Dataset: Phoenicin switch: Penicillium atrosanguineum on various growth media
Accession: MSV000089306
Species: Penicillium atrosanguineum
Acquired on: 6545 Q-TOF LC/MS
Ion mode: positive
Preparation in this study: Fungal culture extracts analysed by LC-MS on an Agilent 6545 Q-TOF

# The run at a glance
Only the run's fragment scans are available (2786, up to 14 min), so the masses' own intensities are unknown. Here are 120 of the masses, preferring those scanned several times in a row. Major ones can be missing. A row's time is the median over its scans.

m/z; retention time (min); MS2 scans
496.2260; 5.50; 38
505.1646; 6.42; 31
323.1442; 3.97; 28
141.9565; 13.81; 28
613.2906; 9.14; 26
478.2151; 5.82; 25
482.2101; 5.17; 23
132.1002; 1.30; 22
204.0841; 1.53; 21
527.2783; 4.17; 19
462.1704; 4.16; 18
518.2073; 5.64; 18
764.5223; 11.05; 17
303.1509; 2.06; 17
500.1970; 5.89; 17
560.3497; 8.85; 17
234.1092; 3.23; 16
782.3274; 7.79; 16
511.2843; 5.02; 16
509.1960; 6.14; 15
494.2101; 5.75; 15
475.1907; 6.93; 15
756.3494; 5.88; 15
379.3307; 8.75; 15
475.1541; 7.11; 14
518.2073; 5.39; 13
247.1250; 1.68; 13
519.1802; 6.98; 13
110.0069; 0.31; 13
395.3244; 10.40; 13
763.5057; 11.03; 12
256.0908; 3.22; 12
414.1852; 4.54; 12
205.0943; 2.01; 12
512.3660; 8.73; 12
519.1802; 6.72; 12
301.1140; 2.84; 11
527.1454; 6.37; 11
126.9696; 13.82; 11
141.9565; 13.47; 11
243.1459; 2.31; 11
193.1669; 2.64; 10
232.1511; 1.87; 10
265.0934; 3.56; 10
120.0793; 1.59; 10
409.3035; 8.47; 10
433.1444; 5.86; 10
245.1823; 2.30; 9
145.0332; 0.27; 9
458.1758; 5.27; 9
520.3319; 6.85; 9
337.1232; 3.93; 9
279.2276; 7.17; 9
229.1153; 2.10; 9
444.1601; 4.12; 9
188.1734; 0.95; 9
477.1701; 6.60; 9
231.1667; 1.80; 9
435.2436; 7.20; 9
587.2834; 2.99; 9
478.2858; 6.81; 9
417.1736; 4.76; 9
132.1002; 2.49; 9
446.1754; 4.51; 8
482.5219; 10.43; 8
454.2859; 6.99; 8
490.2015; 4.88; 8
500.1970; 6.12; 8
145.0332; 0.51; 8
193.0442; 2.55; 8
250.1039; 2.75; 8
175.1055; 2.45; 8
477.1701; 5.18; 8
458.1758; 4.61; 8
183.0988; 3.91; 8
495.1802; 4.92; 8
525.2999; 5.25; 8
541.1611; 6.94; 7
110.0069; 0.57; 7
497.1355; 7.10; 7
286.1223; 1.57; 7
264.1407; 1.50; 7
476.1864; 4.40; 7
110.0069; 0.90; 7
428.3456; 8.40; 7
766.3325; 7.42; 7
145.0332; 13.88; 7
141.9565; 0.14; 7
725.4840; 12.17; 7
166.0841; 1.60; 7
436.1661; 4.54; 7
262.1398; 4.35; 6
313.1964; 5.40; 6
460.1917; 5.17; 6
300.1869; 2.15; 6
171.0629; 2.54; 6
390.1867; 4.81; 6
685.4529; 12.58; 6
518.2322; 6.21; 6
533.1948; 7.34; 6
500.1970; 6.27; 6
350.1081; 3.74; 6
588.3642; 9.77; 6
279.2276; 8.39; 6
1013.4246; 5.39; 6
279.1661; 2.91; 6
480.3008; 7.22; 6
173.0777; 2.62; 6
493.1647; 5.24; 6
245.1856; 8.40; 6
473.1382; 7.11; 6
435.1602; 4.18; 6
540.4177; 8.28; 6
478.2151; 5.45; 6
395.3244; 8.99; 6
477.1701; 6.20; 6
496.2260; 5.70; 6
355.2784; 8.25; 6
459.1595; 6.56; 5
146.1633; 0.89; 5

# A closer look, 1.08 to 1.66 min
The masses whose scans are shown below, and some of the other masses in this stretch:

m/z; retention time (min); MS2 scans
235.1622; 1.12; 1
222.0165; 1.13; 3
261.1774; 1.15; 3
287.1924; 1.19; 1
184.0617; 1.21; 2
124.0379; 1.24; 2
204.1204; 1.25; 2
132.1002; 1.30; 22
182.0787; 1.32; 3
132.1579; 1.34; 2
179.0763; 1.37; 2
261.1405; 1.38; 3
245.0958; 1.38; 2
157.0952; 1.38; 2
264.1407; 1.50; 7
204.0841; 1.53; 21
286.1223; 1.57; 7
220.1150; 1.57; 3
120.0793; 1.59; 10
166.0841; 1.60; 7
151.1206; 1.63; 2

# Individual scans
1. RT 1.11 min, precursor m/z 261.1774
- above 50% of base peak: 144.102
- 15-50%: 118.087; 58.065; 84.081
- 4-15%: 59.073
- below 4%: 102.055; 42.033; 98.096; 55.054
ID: By mass alone: 58.065 C3H8N+. No formula scored well. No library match.

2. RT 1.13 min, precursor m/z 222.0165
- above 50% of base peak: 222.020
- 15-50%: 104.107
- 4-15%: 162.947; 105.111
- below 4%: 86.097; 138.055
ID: No formula scored well. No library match.

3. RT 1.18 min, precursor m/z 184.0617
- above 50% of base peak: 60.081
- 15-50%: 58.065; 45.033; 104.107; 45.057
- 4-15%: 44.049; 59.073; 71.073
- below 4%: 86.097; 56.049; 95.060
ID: By mass alone: 58.065 C3H8N+, 45.033 C2H5O+, 44.049 C2H6N+. No formula scored well. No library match.

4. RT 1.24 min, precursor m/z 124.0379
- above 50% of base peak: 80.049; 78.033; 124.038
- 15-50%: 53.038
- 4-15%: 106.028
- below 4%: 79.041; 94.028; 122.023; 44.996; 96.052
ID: Losses from the precursor: CO2 to 80.049, CH2O2 to 78.033. Assigned ions: 80.049 C5H6N+, 78.033 C5H4N+. [M+H]+ of C6H5NO2, probably nicotinic acid, O=C(O)c1cccnc1. Estimated probability 0.87. Class: Pyridines and derivatives.
Structure candidates for C6H5NO2 [M+H]+, most likely first: nicotinic acid, O=C(O)c1cccnc1 0.87 | none of these 0.13

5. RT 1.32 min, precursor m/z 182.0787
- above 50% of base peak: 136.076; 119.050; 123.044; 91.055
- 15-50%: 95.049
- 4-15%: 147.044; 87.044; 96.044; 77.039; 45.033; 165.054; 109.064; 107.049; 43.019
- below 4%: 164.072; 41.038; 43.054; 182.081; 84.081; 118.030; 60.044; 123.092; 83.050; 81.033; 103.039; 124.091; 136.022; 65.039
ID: By mass alone: 87.044 C4H7O2+, 45.033 C2H5O+. No formula scored well. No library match.

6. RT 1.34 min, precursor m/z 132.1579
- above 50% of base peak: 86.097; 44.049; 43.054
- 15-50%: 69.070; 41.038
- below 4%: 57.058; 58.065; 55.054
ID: No formula scored well. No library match.

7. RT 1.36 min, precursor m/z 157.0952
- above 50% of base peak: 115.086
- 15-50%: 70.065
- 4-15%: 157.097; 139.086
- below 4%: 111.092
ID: Fragment formulas: 115.086 C5H11N2O+, 70.065 C4H8N+. Likely formula C7H12N2O2 ([M+H]+, ion C7H13N2O2+). Estimated probability 0.84.

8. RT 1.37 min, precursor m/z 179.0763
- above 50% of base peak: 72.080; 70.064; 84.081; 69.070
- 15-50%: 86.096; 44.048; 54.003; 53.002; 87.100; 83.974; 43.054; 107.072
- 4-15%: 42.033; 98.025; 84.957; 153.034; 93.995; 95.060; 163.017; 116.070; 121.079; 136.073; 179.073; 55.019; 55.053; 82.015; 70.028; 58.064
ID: Appears at about the same time as scan 7, and the two masses fit one molecule, C7H12N2O2, as [M+H]+ there and [M+Na]+ here. Without that clue: By mass alone: 55.053 C4H7+, 44.048 C2H6N+. No formula scored well. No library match.

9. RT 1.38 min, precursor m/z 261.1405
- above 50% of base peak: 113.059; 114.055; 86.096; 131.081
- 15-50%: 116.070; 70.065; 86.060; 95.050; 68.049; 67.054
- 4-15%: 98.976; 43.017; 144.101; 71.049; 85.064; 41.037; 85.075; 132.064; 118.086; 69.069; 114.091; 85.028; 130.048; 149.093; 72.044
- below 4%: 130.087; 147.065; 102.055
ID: By mass alone: 86.096 C5H12N+, 70.065 C4H8N+, 68.049 C4H6N+, 67.054 C5H7+, 43.017 C2H3O+. Often a marker: 86.096 (leucine or isoleucine immonium), 70.065 (proline immonium); isomers are possible. No formula scored well. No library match.

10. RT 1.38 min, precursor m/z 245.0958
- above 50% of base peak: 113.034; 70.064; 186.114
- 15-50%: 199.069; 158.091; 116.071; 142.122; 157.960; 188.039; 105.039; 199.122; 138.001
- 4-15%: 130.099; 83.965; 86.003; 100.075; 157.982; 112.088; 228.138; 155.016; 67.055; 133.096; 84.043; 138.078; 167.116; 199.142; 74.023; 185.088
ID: By mass alone: 133.096 C5H13N2O2+, 116.071 C5H10NO2+, 113.034 C4H5N2O2+, 70.064 C4H8N+, 67.055 C5H7+. Often a marker: 70.064 (proline immonium); isomers are possible. No formula scored well. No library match.

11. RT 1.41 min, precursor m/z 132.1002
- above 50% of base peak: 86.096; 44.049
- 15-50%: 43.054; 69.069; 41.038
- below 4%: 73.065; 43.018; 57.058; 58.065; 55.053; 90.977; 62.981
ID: Losses from the precursor: C3H9NO2 to 41.038. By mass alone: 86.096 C5H12N+, 69.069 C5H9+, 44.049 C2H6N+, 43.054 C3H7+, 41.038 C3H5+. Often a marker: 86.096 (leucine or isoleucine immonium); isomers are possible. No formula scored well. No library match.

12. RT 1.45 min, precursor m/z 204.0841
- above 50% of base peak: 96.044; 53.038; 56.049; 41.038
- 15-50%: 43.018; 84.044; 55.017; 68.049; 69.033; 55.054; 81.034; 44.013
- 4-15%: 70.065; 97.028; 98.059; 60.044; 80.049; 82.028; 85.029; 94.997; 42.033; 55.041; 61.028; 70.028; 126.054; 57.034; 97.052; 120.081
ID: By mass alone: 68.049 C4H6N+, 60.044 C2H6NO+, 55.054 C4H7+, 53.038 C4H5+, 41.038 C3H5+. Candidate ion formulas, none certain: C6H15NNaO5+ 0.13. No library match.

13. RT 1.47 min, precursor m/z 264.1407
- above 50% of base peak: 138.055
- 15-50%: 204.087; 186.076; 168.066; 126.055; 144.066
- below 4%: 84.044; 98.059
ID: No formula scored well. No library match.

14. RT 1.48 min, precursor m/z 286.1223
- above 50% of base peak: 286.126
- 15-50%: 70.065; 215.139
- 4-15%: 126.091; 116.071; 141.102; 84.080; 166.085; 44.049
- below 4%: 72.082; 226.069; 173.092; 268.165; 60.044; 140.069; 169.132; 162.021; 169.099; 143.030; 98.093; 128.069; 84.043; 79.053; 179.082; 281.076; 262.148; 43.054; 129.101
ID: By mass alone: 141.102 C7H13N2O+, 116.071 C5H10NO2+, 84.080 C5H10N+, 70.065 C4H8N+, 44.049 C2H6N+. Often a marker: 84.080 (lysine or pipecolate immonium), 70.065 (proline immonium); isomers are possible. No formula scored well. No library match.

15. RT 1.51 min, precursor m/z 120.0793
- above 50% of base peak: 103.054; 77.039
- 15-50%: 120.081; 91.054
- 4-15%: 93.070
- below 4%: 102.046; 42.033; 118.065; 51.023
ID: Fragment formulas: 103.054 C8H7+, 93.070 C7H9+, 91.054 C7H7+, 77.039 C6H5+. Composition C8H10N+; not identified further. Estimated probability 1.00.

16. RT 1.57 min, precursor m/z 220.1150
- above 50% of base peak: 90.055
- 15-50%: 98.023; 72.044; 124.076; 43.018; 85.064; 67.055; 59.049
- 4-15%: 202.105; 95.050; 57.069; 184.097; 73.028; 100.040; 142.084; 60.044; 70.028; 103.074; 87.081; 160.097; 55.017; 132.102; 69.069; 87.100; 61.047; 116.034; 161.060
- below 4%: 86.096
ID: Losses from the precursor: H2O to 202.105. By mass alone: 67.055 C5H7+, 57.069 C4H9+. No formula scored well. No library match.

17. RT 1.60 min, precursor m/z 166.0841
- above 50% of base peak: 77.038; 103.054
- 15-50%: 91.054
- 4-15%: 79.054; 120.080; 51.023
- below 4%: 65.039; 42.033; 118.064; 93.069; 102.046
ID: Fragments: 120.080 C8H10N+, 103.054 C8H7+, 91.054 C7H7+, 79.054 C6H7+, 77.038 C6H5+, 51.023 C4H3+. Composition C9H12NO2+; not identified further. Estimated probability 0.92.

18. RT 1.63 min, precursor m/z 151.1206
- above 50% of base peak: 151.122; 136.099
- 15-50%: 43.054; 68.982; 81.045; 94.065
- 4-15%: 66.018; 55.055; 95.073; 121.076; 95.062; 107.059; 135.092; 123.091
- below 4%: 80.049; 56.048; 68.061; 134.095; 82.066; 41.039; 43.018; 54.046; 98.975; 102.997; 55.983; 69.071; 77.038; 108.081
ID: Peaks explained: 81.045 C4H5N2+, 43.054 C3H7+. Likely formula C9H14N2 ([M+H]+, ion C9H15N2+). Estimated probability 0.86.
Structure candidates for C9H14N2 [M+H]+, most likely first: 3,5-diethyl-2-methylpyrazine, CCc1cnc(C)c(CC)n1 0.21 | Diethylmethyl pyrazine, CCc1ncc(C)nc1CC 0.20 | 2-ethyl-3,5,6-trimethylpyrazine, CCc1nc(C)c(C)nc1C 0.08 | 2-ethyl-3-propan-2-ylpyrazine, CCc1nccnc1C(C)C 0.03 | none of these 0.48

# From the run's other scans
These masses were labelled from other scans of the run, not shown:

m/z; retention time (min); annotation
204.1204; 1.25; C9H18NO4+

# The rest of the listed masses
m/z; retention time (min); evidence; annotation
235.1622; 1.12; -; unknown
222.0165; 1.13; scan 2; unknown
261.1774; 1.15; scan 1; unknown
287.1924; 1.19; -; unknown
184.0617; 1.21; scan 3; unknown
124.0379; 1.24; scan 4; likely nicotinic acid, C6H5NO2 [M+H]+
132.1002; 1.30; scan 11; unknown
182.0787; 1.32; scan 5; unknown
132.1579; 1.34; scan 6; unknown
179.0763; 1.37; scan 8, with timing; probably [M+Na]+ of the molecule that gives 157.0952 (C7H12N2O2)
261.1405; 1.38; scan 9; unknown
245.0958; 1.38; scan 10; unknown
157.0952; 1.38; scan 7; probably C7H12N2O2 [M+H]+
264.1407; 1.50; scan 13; unknown
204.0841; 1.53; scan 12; unknown
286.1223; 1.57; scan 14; unknown
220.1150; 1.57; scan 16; unknown
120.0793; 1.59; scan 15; C8H10N+
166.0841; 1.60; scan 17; C9H12NO2+
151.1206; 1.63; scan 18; probably C9H14N2 [M+H]+

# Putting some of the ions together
- At 1.38 min, 2 masses probably come from one molecule, C7H12N2O2: 157.0952 [M+H]+ and 179.0763 [M+Na]+.